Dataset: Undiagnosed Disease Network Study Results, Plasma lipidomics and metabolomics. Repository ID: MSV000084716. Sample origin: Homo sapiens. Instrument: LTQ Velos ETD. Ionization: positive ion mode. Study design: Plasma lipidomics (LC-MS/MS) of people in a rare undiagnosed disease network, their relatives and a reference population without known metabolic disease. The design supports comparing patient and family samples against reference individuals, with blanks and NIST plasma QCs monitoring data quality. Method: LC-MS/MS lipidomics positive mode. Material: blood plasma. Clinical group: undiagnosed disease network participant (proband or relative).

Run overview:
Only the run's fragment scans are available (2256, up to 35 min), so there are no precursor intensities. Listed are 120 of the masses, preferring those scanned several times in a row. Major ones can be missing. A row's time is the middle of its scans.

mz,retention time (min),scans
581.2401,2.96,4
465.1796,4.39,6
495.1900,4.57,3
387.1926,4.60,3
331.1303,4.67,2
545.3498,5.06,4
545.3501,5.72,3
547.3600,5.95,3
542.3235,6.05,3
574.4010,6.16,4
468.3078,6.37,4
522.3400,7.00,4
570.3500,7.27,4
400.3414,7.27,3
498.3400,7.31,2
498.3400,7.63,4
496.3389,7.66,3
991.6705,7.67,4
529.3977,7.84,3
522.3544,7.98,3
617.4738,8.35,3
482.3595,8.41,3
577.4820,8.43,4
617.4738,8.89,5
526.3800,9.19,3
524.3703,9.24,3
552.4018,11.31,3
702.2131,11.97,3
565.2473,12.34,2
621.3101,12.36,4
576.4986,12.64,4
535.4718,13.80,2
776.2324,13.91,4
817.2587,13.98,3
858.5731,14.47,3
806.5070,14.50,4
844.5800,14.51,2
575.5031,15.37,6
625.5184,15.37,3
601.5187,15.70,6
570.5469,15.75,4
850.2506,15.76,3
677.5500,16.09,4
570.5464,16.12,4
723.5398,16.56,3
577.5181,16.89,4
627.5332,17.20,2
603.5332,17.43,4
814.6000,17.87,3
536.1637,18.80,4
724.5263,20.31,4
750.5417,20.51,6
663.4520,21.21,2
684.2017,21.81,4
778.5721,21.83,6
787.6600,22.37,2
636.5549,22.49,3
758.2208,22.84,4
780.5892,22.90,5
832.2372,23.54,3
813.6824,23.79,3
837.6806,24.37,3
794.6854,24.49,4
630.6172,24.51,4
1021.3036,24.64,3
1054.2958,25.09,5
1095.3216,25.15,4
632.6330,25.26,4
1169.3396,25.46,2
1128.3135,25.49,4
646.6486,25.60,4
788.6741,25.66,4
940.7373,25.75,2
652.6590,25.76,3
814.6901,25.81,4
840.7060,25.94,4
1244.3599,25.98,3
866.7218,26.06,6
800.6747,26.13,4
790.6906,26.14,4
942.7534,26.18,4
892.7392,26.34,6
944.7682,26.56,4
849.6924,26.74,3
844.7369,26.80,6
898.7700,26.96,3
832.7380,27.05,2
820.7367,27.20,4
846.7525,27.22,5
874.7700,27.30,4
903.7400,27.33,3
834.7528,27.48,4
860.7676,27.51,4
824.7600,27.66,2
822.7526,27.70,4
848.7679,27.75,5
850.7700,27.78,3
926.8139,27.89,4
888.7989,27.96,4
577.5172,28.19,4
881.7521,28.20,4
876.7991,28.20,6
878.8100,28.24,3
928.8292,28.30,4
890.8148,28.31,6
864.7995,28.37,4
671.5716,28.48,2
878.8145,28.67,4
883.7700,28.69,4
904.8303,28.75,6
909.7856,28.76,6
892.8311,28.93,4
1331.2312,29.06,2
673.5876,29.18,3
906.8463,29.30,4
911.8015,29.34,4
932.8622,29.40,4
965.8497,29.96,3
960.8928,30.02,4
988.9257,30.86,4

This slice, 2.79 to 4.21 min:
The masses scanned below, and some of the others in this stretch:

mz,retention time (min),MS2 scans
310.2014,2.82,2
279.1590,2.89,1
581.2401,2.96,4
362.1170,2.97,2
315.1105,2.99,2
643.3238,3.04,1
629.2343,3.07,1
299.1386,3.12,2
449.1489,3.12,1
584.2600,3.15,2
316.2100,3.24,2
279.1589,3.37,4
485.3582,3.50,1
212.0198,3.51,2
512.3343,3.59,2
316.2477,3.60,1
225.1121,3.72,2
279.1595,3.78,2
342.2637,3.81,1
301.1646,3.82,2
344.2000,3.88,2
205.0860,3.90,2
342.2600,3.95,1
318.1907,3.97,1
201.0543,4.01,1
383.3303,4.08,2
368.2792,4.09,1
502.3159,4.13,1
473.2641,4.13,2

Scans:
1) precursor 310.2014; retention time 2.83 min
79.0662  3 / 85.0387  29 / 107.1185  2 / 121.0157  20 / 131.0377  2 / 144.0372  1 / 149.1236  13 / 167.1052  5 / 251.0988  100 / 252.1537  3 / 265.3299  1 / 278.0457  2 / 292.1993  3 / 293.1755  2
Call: Best ion formula, uncertain: C17H28NO4+. A better scan would help confirm this. Some main peaks are unassigned, so the spectrum may be mixed.

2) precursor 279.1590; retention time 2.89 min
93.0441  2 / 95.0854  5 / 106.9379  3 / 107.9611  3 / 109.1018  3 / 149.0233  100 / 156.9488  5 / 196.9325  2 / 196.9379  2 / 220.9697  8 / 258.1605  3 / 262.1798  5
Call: Likely formula C16H22O4 ([M+H]+, ion C16H23O4+). Confidence 0.96.
Fragment ions: 149.0233: C8H5O3+; 95.0854: C7H11+

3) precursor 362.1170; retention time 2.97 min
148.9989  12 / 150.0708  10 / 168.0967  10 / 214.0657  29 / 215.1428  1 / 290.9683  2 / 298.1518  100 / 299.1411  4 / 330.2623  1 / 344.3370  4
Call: Ion formula C17H20N3O4S+; adduct and structure open. A better scan would help confirm this. Some main peaks are unassigned, so the spectrum may be mixed.

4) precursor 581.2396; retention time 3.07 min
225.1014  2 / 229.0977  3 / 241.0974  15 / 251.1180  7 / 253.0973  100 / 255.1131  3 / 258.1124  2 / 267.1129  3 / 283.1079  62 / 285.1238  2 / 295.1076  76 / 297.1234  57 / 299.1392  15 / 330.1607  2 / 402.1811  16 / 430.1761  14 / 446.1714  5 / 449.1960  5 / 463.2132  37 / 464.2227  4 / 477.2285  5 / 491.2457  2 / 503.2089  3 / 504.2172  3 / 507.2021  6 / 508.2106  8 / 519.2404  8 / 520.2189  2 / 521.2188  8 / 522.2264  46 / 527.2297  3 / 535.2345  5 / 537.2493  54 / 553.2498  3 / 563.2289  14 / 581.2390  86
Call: Likely formula C33H32N4O6 ([M+H]+, ion C33H33N4O6+). Confidence 0.74. Class: Tetrapyrroles and derivatives.
Fragment ions: 581.2390: precursor; 563.2289: C33H31N4O5+; 537.2493: C32H33N4O4+; 535.2345: C32H31N4O4+; 521.2188: C31H29N4O4+; 519.2404: C32H31N4O3+; 508.2106: C32H30NO5+; 507.2021: C30H27N4O4+; 463.2132: C29H27N4O2+; 446.1714: C25H24N3O5+; 430.1761: C25H24N3O4+; 402.1811: C24H24N3O3+; 299.1392: C17H19N2O3+; 297.1234: C17H17N2O3+; 295.1076: C17H15N2O3+; 283.1079: C16H15N2O3+; 253.0973: C15H13N2O2+; 251.1180: C16H15N2O+; 241.0974: C14H13N2O2+
Candidates for C33H32N4O6 [M+H]+, with the chance of each: C#CC1=C(C)C(=O)NC1=Cc1[nH]c(C=C2N=C(C=C3NC(=O)C(C=C)=C3C)C(C)=C2CCC(=O)O)c(CCC(=O)O)c1C (in silico): 0.07; C=CC1=C(C)C(=Cc2[nH]c(C=C3NC(=O)C(C=CC(=O)O)=C3C)c(C)c2C=C)N=C1C=C1NC(=O)C(CCC(=O)O)=C1C (in silico): 0.03; none of these: 0.90

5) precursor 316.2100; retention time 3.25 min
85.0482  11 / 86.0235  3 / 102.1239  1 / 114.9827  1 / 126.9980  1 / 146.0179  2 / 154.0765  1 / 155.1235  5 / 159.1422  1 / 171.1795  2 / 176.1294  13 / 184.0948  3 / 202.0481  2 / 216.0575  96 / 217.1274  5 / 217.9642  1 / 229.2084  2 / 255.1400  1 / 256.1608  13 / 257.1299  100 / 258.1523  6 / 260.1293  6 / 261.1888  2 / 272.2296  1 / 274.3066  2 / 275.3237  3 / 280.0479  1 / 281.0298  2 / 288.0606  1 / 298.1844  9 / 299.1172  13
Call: Best ion formula, uncertain: C16H30NO5+. A better scan would help confirm this. Some main peaks are unassigned, so the spectrum may be mixed.

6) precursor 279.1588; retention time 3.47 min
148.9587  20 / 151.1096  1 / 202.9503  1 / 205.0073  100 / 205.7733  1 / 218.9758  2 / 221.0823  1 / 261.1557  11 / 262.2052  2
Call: Ion formula C16H23O4+; adduct and structure open. A better scan would help confirm this. Some main peaks are unassigned, so the spectrum may be mixed.

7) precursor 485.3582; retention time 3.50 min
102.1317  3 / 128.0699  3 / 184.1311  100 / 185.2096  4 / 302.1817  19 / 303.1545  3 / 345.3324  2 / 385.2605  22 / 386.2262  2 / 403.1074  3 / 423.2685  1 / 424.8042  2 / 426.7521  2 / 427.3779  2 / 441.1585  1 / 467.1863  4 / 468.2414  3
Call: Best ion formula, uncertain: C26H49N2O6+. A better scan would help confirm this. Some main peaks are unassigned, so the spectrum may be mixed.

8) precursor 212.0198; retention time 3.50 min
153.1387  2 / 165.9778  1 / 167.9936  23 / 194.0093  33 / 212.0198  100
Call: Likely 2-(1,3-benzothiazol-2-ylsulfanyl)ethanol, OCCSc1nc2ccccc2s1 (C9H9NOS2, [M+H]+). Confidence 0.79. Class: Benzothiazoles.
Fragment ions: 212.0198: precursor; 194.0093: C9H8NS2+; 167.9936: C7H6NS2+; 165.9778: C7H4NS2+
Candidates for C9H9NOS2 [M+H]+, with the chance of each: 2-(1,3-benzothiazol-2-ylsulfanyl)ethanol, OCCSc1nc2ccccc2s1: 0.79; none of these: 0.21

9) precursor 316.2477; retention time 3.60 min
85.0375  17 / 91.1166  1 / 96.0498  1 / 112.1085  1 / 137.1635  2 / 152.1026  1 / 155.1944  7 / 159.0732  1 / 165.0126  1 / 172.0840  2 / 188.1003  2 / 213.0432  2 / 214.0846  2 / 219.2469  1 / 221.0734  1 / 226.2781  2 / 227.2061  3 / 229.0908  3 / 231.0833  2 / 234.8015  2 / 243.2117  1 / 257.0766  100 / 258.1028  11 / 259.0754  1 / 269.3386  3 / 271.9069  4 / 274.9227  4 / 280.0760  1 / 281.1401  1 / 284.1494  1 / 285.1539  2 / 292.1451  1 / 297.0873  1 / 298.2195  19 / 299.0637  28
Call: Best ion formula, uncertain: C17H34NO4+. Some main peaks are unassigned, so the spectrum may be mixed.

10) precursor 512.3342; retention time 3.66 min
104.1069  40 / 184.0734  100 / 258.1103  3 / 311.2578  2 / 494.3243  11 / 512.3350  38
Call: Tentatively the lipid LPC 16:0;O (C24H50NO8P, [M+H]+). Confidence 0.99.
Fragment ions: 512.3350: precursor; 494.3243: C24H49NO7P+; 184.0734: C5H15NO4P+; 104.1069: C5H14NO+

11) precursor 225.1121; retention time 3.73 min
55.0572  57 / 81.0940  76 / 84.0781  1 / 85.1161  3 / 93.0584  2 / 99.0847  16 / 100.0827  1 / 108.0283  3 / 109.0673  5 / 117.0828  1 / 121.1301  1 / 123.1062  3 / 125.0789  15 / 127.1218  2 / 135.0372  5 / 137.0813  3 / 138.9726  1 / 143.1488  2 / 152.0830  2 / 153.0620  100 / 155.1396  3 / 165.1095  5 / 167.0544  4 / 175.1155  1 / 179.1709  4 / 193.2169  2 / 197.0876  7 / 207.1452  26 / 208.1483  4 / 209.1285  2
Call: Ion formula C12H17O4+; adduct and structure open. A better scan would help confirm this. Some main peaks are unassigned, so the spectrum may be mixed.

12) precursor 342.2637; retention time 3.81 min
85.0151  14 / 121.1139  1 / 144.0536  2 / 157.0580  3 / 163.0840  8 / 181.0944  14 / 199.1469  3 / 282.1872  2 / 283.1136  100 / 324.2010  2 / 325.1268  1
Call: Best ion formula, uncertain: C19H36NO4+. A better scan would help confirm this. Some main peaks are unassigned, so the spectrum may be mixed.

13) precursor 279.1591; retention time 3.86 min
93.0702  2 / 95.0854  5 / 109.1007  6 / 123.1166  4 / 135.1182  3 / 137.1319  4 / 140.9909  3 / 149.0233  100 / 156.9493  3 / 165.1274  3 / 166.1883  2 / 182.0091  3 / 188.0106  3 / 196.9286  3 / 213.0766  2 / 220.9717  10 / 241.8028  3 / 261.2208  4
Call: Likely formula C16H22O4 ([M+H]+, ion C16H23O4+). Confidence 0.93.
Fragment ions: 149.0233: C8H5O3+; 137.1319: C10H17+; 123.1166: C9H15+; 109.1007: C8H13+; 95.0854: C7H11+

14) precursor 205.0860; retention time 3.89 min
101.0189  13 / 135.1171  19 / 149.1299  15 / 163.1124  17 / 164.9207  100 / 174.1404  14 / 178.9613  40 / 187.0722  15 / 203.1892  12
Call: Reads as inorganic or metal-containing ion. Confidence 0.80.

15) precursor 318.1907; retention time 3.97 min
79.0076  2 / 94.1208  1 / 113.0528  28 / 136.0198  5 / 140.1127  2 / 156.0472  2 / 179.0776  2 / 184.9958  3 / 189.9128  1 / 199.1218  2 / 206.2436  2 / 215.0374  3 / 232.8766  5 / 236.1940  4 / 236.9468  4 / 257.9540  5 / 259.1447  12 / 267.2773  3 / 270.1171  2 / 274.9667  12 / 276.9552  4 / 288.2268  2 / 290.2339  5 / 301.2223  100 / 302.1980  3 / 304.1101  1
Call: Best ion formula, uncertain: C15H28NO6+. A better scan would help confirm this. Some main peaks are unassigned, so the spectrum may be mixed.

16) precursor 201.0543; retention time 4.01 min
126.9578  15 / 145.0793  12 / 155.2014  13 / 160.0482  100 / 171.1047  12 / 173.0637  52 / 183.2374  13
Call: Best ion formula, uncertain: C12H9O3+. Possibly formed in the source. Some main peaks are unassigned, so the spectrum may be mixed.

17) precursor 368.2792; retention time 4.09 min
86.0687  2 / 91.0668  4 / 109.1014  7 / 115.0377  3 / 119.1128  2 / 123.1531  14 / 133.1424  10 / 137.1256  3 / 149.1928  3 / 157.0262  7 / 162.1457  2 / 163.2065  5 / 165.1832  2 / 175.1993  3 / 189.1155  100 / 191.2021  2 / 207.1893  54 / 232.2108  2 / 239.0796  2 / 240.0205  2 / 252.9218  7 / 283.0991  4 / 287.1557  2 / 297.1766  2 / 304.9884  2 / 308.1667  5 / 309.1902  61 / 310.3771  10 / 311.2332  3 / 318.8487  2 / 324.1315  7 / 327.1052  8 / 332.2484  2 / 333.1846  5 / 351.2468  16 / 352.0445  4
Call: Best ion formula, uncertain: C21H38NO4+.

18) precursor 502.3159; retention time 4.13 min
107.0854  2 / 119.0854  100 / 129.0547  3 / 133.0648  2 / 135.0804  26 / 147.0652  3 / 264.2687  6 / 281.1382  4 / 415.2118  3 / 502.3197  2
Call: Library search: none. Formula candidates: C29H44NO6+, score 0.88. Assuming C29H44NO6+: assigned ions: 264.2687 C18H34N+, 135.0804 C9H11O+, 119.0854 C9H11+.

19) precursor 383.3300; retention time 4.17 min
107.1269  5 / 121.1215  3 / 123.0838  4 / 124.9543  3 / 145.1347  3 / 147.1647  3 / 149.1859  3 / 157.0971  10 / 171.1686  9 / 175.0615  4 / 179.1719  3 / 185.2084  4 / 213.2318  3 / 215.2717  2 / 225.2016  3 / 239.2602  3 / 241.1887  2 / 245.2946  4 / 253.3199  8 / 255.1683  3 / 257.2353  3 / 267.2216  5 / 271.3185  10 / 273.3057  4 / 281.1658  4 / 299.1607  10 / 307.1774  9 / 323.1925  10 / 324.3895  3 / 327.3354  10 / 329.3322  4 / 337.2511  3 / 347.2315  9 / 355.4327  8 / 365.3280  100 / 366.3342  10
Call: Best ion formula, uncertain: C27H43O+. A better scan would help confirm this.

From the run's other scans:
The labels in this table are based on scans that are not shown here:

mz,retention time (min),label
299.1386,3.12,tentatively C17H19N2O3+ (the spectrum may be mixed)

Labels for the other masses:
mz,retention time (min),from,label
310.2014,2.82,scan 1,tentatively C17H28NO4+ (the spectrum may be mixed)
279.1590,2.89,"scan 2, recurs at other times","probably C16H22O4 [M+H]+ (perhaps background, or a peak's tail)"
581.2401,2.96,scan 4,probably C33H32N4O6 [M+H]+
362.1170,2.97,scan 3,probably C17H20N3O4S+ (the spectrum may be mixed)
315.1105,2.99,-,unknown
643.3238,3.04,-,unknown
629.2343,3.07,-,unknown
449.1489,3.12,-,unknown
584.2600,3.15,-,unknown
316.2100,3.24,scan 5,tentatively C16H30NO5+ (the spectrum may be mixed)
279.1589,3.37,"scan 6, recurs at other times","probably C16H23O4+ (the spectrum may be mixed) (perhaps background, or a peak's tail)"
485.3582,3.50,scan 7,tentatively C26H49N2O6+ (the spectrum may be mixed)
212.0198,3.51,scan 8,"likely 2-(1,3-benzothiazol-2-ylsulfanyl)ethanol, C9H9NOS2 [M+H]+, usually a lab contaminant"
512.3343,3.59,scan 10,"tentatively LPC 16:0;O, C24H50NO8P [M+H]+"
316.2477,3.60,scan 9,tentatively C17H34NO4+ (the spectrum may be mixed)
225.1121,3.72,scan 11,probably C12H17O4+ (the spectrum may be mixed)
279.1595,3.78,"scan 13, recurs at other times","probably C16H22O4 [M+H]+ (perhaps background, or a peak's tail)"
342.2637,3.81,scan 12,tentatively C19H36NO4+ (the spectrum may be mixed)
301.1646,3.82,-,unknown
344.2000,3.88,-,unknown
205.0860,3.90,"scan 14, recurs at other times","probably an inorganic or metal-containing ion (perhaps background, or a peak's tail)"
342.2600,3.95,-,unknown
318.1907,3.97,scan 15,tentatively C15H28NO6+ (the spectrum may be mixed)
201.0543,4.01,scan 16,tentatively C12H9O3+ (the spectrum may be mixed)
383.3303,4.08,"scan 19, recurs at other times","tentatively C27H43O+ (perhaps background, or a peak's tail)"
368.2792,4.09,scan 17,tentatively C21H38NO4+
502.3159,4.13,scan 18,unknown
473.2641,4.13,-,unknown